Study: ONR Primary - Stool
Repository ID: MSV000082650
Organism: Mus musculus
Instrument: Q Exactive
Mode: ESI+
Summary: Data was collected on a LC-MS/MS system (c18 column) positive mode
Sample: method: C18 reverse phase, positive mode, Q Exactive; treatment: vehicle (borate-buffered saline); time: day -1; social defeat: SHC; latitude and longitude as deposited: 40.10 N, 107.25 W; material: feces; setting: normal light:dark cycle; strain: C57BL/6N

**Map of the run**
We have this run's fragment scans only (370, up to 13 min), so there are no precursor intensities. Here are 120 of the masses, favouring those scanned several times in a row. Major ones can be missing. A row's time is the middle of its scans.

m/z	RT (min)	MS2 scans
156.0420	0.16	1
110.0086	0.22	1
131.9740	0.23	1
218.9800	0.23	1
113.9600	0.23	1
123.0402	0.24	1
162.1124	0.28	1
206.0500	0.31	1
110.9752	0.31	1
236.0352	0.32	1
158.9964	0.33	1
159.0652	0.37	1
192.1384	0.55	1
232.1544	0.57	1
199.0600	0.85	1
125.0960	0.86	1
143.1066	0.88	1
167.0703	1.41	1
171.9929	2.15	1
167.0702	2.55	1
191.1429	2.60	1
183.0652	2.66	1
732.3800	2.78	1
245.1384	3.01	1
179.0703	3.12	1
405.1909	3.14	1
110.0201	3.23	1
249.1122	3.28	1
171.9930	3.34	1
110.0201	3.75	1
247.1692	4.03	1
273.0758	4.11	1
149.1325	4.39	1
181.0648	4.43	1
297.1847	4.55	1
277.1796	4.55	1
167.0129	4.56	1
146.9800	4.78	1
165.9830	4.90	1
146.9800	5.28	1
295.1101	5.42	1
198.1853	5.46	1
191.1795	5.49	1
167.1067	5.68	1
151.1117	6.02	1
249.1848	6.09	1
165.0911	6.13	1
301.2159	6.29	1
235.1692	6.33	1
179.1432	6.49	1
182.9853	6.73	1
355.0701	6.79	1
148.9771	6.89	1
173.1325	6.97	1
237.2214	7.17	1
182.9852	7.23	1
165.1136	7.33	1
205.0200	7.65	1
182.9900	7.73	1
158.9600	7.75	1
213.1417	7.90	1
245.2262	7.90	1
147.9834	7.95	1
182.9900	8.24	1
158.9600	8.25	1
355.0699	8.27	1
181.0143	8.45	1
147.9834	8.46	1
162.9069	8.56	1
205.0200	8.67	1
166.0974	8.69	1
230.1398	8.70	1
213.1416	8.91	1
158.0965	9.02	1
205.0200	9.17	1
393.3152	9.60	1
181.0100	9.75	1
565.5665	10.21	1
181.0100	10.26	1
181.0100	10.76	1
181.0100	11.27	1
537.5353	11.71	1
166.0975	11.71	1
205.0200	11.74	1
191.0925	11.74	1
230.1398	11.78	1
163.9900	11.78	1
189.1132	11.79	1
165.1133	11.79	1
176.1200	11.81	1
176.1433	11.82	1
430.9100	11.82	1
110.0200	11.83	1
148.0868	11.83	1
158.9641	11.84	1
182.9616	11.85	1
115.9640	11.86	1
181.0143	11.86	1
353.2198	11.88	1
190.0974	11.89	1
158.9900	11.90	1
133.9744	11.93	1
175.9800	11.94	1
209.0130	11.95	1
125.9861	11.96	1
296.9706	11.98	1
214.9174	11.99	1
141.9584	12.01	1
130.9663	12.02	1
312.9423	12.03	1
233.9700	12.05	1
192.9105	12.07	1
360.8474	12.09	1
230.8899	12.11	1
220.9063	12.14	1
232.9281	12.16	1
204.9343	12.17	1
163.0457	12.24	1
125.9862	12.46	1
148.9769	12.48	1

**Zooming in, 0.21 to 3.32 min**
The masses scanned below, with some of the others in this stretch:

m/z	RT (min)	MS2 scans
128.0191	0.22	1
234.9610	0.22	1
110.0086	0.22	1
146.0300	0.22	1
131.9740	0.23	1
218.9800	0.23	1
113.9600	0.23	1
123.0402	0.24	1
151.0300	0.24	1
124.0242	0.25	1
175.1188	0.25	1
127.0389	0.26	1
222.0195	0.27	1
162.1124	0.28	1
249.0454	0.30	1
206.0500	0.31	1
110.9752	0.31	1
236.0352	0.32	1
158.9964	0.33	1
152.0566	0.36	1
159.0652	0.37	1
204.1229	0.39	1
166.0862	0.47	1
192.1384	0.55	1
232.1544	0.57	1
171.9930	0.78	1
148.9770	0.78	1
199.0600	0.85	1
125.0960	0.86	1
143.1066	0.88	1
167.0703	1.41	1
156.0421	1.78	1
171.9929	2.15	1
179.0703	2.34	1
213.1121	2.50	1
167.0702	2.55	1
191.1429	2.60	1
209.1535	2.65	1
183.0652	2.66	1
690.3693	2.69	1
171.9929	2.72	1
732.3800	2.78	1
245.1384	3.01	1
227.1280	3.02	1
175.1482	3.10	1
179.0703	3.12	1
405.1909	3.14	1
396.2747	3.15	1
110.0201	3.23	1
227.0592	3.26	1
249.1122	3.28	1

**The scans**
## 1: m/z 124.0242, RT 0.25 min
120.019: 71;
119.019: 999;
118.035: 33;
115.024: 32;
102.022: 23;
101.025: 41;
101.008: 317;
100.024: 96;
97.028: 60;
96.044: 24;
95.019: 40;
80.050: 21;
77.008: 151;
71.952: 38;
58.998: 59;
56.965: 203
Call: Likely magnesium adduct ion: MgC4H6NO2+.

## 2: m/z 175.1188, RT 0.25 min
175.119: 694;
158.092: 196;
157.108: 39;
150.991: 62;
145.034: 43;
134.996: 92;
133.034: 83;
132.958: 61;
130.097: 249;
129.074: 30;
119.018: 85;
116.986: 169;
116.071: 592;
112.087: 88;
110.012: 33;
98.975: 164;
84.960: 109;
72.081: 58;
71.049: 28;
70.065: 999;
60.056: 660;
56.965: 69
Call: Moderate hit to Arginine, N=C(N)NCCCC(N)C(=O)O; C6H14N4O2 as [M+H]+. The formula is firmer than the structure. Belongs to Organic acids and derivatives > Carboxylic acids and derivatives.
Annotated peaks: m/z 175.119 precursor; m/z 158.092 C6H12N3O2+ (NH3 lost); m/z 157.108 C6H13N4O+ (H2O lost); m/z 130.097 C5H12N3O+ (CH3NO lost); m/z 116.071 C5H10NO2+ (CH5N3 lost); m/z 112.087 C5H10N3+ (CH5NO2 lost); m/z 72.081 C4H10N+; m/z 70.065 C4H8N+

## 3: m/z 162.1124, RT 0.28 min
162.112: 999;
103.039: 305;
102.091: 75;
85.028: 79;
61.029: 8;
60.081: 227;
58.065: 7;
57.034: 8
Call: Composition C7H16NO3+; not identified further.
Annotated peaks: m/z 162.112 precursor; m/z 103.039 C4H7O3+ (C3H9N lost); m/z 102.091 C5H12NO+ (C2H4O2 lost); m/z 85.028 C4H5O2+; m/z 60.081 C3H10N+

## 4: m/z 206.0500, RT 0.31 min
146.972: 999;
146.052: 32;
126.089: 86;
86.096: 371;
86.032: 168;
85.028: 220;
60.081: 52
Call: Small ions: 86.096 C5H12N+, 85.028 C4H5O2+, 60.081 C3H10N+. Often a marker: 86.096 (leucine or isoleucine immonium), 85.028 (the acylcarnitine marker); isomers are possible. No formula scored well. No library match.

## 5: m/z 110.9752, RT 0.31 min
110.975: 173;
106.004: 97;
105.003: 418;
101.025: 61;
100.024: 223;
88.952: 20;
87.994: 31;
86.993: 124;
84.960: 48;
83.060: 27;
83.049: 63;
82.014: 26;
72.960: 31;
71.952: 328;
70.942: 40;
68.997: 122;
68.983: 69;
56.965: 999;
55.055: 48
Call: Likely calcium adduct ion: CaC3H3O2+.

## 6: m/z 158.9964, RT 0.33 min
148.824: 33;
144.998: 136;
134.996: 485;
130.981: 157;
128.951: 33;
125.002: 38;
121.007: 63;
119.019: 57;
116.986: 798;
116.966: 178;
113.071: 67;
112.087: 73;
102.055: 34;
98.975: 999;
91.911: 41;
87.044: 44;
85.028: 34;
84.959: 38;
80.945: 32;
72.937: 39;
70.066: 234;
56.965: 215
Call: Likely calcium adduct ion: CaC4H7O4+.

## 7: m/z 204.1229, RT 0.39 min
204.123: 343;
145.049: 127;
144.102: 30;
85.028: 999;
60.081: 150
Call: Composition C9H18NO4+; not identified further. Likely class: Carboxylic acids and derivatives.
Annotated peaks: m/z 204.123 precursor; m/z 145.049 C6H9O4+ (C3H9N lost); m/z 85.028 C4H5O2+; m/z 60.081 C3H10N+

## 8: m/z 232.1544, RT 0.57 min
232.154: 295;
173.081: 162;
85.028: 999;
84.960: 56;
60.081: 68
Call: [M+H]+ of CAR 4:0, C11H21NO4 (rule-based lipid annotation).
Annotated peaks: m/z 232.154 precursor; m/z 173.081 C8H13O4+ (C3H9N lost); m/z 85.028 C4H5O2+; m/z 60.081 C3H10N+

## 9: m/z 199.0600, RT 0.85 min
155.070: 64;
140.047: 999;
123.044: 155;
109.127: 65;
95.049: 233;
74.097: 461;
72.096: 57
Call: Tentatively Syringic acid, COc1cc(C(=O)O)cc(OC)c1O (C9H10O5, [M+H]+). Likely class: Benzene and substituted derivatives.
Chance of each structure for C9H10O5 [M+H]+: Syringic acid, COc1cc(C(=O)O)cc(OC)c1O, p=51%; 3-Hydroxy-4,5-dimethoxybenzoic acid, COc1cc(C(=O)O)cc(O)c1OC, p=5%; something else, p=44%
Annotated peaks: m/z 155.070 C8H11O3+ (CO2 lost); m/z 140.047 C7H8O3+•; m/z 123.044 C7H7O2+ (C2H4O3 lost); m/z 95.049 C6H7O+

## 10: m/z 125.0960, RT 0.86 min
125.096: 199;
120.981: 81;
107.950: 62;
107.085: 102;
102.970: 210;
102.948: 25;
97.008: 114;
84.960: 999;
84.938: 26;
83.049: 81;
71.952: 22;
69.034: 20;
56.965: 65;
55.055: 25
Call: Best ion formula, uncertain: C8H13O+. Some main peaks are unassigned, so the spectrum may be mixed.

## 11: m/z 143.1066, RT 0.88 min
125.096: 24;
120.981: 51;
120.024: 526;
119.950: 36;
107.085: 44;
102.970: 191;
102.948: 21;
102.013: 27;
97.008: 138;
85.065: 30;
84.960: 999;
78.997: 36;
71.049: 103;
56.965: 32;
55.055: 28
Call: Composition C8H15O2+; not identified further. Some main peaks are unassigned, so the spectrum may be mixed.

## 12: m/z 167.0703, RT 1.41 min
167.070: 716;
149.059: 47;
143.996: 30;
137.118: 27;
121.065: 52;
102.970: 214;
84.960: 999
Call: Best ion formula, uncertain: C9H11O3+. A better scan would help confirm this. Some main peaks are unassigned, so the spectrum may be mixed.

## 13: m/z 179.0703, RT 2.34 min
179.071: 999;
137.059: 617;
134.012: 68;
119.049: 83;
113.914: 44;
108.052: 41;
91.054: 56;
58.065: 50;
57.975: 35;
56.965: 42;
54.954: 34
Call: Ion C10H11O3+, likely [M+H]+ of C10H10O3; structure open. A better scan would help confirm this.
Chance of each structure for C10H10O3 [M+H]+: 5,6-dihydroxy-2-methyl-2,3-dihydroinden-1-one, CC1Cc2cc(O)c(O)cc2C1=O, p=16%; 3-(3,4-dihydroxyphenyl)-2-methylprop-2-enal, CC(C=O)=Cc1ccc(O)c(O)c1, p=4%; 6,7-dihydroxy-3,4-dihydro-2H-naphthalen-1-one, O=C1CCCc2cc(O)c(O)cc21, p=3%; something else, p=77%
Annotated peaks: m/z 179.071 precursor; m/z 137.059 C8H9O2+ (C2H2O lost); m/z 119.049 C8H7O+ (C2H4O2 lost); m/z 91.054 C7H7+ (C3H4O3 lost)

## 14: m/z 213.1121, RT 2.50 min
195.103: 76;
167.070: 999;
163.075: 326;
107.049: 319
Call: Tentatively 4-(3-hydroxypropyl)-2,6-dimethoxyphenol, COc1cc(CCCO)cc(OC)c1O (C11H16O4, [M+H]+). Likely class: Phenols.
Chance of each structure for C11H16O4 [M+H]+: 4-(3-hydroxypropyl)-2,6-dimethoxyphenol, COc1cc(CCCO)cc(OC)c1O, p=58%; something else, p=42%
Annotated peaks: m/z 167.070 C9H11O3+ (C2H6O lost); m/z 163.075 C10H11O2+; m/z 107.049 C7H7O+

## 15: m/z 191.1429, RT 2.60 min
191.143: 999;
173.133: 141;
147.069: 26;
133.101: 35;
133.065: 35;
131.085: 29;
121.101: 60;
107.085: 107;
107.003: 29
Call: Composition C13H19O+; not identified further.
Annotated peaks: m/z 191.143 precursor; m/z 173.133 C13H17+ (H2O lost); m/z 133.101 C10H13+ (C3H6O lost); m/z 133.065 C9H9O+ (C4H10 lost); m/z 131.085 C10H11+ (C3H8O lost); m/z 121.101 C9H13+ (C4H6O lost); m/z 107.085 C8H11+ (C5H8O lost)

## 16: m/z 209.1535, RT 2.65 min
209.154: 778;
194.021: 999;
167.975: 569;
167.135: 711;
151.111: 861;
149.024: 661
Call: Composition C13H21O2+; not identified further. A better scan would help confirm this.

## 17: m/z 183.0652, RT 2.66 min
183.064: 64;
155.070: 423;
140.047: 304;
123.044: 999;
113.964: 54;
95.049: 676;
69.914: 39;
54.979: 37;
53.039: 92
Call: Neutral formula C9H10O4 ([M+H]+); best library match Syringaldehyde, SMILES COc1cc(C=O)cc(OC)c1O. Class: Phenols.
Annotated peaks: m/z 183.064 precursor; m/z 155.070 C8H11O3+ (CO lost); m/z 140.047 C7H8O3+•; m/z 123.044 C7H7O2+ (C2H4O2 lost); m/z 95.049 C6H7O+ (C3H4O3 lost); m/z 53.039 C4H5+

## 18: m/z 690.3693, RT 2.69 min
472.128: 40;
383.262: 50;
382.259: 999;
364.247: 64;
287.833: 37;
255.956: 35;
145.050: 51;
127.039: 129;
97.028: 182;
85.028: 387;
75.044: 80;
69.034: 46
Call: Tentative formulas, best first: C33H56NO14+, score 0.82. The first would be C33H52O14 as [M+NH4]+. If C33H56NO14+: assigned product ions: 382.259 C21H36NO5+, 364.247 C21H34NO4+, 145.050 C6H9O4+, 127.039 C6H7O3+, 97.028 C5H5O2+, 85.028 C4H5O2+, 75.044 C3H7O2+, 69.034 C4H5O+. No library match.

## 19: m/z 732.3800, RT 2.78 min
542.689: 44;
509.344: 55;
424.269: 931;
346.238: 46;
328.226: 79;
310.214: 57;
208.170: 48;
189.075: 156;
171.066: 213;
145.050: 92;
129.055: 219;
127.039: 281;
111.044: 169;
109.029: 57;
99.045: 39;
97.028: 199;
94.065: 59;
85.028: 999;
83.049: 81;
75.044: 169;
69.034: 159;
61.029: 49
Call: Best ion formula, uncertain: C35H58NO15+.
Annotated peaks: m/z 424.269 C23H38NO6+; m/z 346.238 C21H32NO3+; m/z 208.170 C13H22NO+; m/z 189.075 C8H13O5+; m/z 171.066 C8H11O4+; m/z 145.050 C6H9O4+; m/z 129.055 C6H9O3+; m/z 127.039 C6H7O3+; m/z 111.044 C6H7O2+; m/z 109.029 C6H5O2+; m/z 97.028 C5H5O2+; m/z 94.065 C6H8N+; m/z 85.028 C4H5O2+; m/z 83.049 C5H7O+; m/z 75.044 C3H7O2+; m/z 69.034 C4H5O+; m/z 61.029 C2H5O2+

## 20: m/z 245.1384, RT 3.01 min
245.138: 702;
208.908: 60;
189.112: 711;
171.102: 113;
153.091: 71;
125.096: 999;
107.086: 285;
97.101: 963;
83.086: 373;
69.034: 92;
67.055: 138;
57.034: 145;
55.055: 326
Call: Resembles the [M+H]+ spectrum of Diethyl 2-methyl-3-oxosuccinate (CCOC(=O)C(=O)C(C)C(=O)OCC, m/z 203.0914); the precursor differs by +C3H6. (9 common, 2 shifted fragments) So [M+H]+ of C12H20O5. The formula is firmer than the structure.
Annotated peaks: m/z 245.138 precursor; m/z 189.112 C9H17O4+ (C3H4O lost); m/z 171.102 C9H15O3+ (C3H6O2 lost); m/z 153.091 C9H13O2+ (C3H8O3 lost); m/z 125.096 C8H13O+; m/z 107.086 C8H11+; m/z 97.101 C7H13+; m/z 83.086 C6H11+; m/z 69.034 C4H5O+; m/z 67.055 C5H7+; m/z 57.034 C3H5O+; m/z 55.055 C4H7+

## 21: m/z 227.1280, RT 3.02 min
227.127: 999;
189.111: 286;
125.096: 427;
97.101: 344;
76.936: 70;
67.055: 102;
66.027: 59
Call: Comes out with scan 20, and the two masses fit one molecule, C12H20O5, as [M+H]+ there and [M+H-H2O]+ here. That would make the ion C12H19O4+.
Annotated peaks: m/z 227.127 precursor; m/z 189.111 C9H17O4+ (C3H2 lost); m/z 125.096 C8H13O+; m/z 97.101 C7H13+; m/z 67.055 C5H7+

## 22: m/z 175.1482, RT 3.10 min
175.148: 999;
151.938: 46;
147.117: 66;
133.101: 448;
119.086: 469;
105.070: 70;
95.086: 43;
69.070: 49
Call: Composition C13H19+; not identified further.
Annotated peaks: m/z 175.148 precursor; m/z 147.117 C11H15+ (C2H4 lost); m/z 133.101 C10H13+ (C3H6 lost); m/z 119.086 C9H11+ (C4H8 lost); m/z 105.070 C8H9+ (C5H10 lost); m/z 95.086 C7H11+ (C6H8 lost); m/z 69.070 C5H9+

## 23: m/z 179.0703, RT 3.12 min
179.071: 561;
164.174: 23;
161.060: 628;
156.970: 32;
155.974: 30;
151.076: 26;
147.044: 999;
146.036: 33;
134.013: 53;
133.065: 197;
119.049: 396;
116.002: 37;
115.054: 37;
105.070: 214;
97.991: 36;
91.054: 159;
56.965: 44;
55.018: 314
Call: C10H10O3, seen as [M+H]+. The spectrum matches Coniferyl aldehyde, c1(C=CC=O)ccc(O)c(OC)c1 (MSI level 2). Class: Phenols.
Annotated peaks: m/z 179.071 precursor; m/z 161.060 C10H9O2+ (H2O lost); m/z 151.076 C9H11O2+ (CO lost); m/z 147.044 C9H7O2+ coumaroyl acylium; m/z 133.065 C9H9O+ (CH2O2 lost); m/z 119.049 C8H7O+ (C2H4O2 lost); m/z 115.054 C9H7+ (CH2O2 + H2O lost); m/z 105.070 C8H9+ (C2H2O3 lost); m/z 91.054 C7H7+ benzyl/tropylium; m/z 55.018 C3H3O+

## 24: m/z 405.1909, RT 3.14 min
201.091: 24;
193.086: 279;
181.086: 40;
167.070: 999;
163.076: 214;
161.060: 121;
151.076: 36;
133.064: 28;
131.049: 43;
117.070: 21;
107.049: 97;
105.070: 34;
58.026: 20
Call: Composition C22H29O7+; not identified further.
Annotated peaks: m/z 193.086 C11H13O3+; m/z 167.070 C9H11O3+; m/z 163.076 C10H11O2+; m/z 161.060 C10H9O2+; m/z 131.049 C9H7O+; m/z 107.049 C7H7O+

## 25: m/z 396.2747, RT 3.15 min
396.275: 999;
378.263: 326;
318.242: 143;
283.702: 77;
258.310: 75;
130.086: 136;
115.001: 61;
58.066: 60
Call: Ion C22H38NO5+, likely [M+H]+ of C22H37NO5; structure open.
Chance of each structure for C22H37NO5 [M+H]+: Prostaglandin H2-ethanolamine, CCCCCC(O)C=CC1C2CC(OO2)C1CC=CCCCC(=O)NCCO, p=10%; Prostaglandin E2 Ethanolamide, CCCCCC(O)C=CC1C(O)CC(=O)C1CC=CCCCC(=O)NCCO, p=7%; CCCCCC(O)C=CC1C(O)CC2OC(CCCCC(=O)NCCO)=CC21 (in silico), p=4%; something else, p=79%
Annotated peaks: m/z 396.275 precursor; m/z 378.263 C22H36NO4+ (H2O lost); m/z 318.242 C20H32NO2+ (C2H6O3 lost); m/z 130.086 C6H12NO2+; m/z 58.066 C3H8N+

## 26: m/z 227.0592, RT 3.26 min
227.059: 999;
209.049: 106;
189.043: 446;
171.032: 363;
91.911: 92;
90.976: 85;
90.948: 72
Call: Likely metal adduct ion. A better scan would help confirm this.

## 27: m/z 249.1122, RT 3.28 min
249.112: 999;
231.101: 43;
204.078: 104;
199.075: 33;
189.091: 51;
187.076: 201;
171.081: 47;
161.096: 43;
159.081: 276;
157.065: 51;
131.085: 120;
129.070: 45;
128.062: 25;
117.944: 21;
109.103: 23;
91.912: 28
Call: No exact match. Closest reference: 1-[3-hydroxy-2-(2-hydroxypropan-2-yl)-2,3-dihydro-1-benzofuran-5-yl]ethanone, CC(=O)c1ccc2c(c1)C(O)C(C(C)(C)O)O2 ([M+H-H2O]+ 219.1016), shifted by +30.0106 (+CH2O). (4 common, 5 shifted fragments) Ion formula C14H17O4+. The scaffold is a hypothesis.
Annotated peaks: m/z 249.112 precursor; m/z 231.101 C14H15O3+ (H2O lost); m/z 204.078 C12H12O3+•; m/z 199.075 C13H11O2+; m/z 189.091 C12H13O2+ (C2H4O2 lost); m/z 187.076 C12H11O2+ (C2H6O2 lost); m/z 171.081 C12H11O+ (C2H6O3 lost); m/z 161.096 C11H13O+ (C3H4O3 lost); m/z 159.081 C11H11O+ (C3H6O3 lost); m/z 157.065 C11H9O+ (C3H8O3 lost); m/z 131.085 C10H11+; m/z 129.070 C10H9+

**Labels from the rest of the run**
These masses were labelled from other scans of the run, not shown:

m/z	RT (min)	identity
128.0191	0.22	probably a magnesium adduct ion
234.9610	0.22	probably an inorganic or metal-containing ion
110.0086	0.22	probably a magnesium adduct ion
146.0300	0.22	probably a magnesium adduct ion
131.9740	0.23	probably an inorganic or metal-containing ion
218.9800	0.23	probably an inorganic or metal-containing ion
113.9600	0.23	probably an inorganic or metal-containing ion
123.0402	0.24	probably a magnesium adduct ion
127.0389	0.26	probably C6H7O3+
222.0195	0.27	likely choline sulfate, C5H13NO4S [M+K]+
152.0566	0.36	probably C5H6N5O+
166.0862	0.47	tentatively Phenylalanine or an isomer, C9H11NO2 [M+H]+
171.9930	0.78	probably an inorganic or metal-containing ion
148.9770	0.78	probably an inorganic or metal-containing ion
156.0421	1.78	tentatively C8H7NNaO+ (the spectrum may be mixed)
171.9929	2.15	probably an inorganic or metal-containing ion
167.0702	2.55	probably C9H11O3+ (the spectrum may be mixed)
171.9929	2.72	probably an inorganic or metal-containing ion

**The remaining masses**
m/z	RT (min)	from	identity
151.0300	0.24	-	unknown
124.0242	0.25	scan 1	probably a magnesium adduct ion
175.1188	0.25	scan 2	tentatively Arginine or an isomer, C6H14N4O2 [M+H]+
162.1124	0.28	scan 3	C7H16NO3+
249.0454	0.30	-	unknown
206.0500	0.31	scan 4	unknown
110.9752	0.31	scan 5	probably a calcium adduct ion
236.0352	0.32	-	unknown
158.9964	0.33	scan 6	probably a calcium adduct ion
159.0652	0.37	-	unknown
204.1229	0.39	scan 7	C9H18NO4+
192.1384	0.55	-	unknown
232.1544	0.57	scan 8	CAR 4:0, C11H21NO4 [M+H]+
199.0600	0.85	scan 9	tentatively Syringic acid, C9H10O5 [M+H]+
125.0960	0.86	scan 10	tentatively C8H13O+ (the spectrum may be mixed)
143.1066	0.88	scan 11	probably C8H15O2+ (the spectrum may be mixed)
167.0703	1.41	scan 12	tentatively C9H11O3+ (the spectrum may be mixed)
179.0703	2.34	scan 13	probably C10H10O3 [M+H]+
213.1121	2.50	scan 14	tentatively 4-(3-hydroxypropyl)-2,6-dimethoxyphenol, C11H16O4 [M+H]+
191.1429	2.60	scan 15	C13H19O+
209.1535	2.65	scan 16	probably C13H21O2+
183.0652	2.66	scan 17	putatively Syringaldehyde, C9H10O4 [M+H]+
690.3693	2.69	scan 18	unknown
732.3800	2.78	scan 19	tentatively C35H58NO15+
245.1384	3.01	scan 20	probably C12H20O5 [M+H]+
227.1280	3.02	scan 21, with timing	probably [M+H-H2O]+ of the molecule that gives 245.1384 (C12H20O5)
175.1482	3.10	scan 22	C13H19+
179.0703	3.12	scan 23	putatively Coniferyl aldehyde, C10H10O3 [M+H]+
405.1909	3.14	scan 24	C22H29O7+
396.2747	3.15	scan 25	probably C22H37NO5 [M+H]+
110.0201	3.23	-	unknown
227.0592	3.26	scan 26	probably a metal adduct ion
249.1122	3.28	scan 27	C14H17O4+

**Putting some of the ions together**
- At 3.01 min, 2 masses probably come from one molecule, C12H20O5: 245.1384 [M+H]+ and 227.1280 [M+H-H2O]+.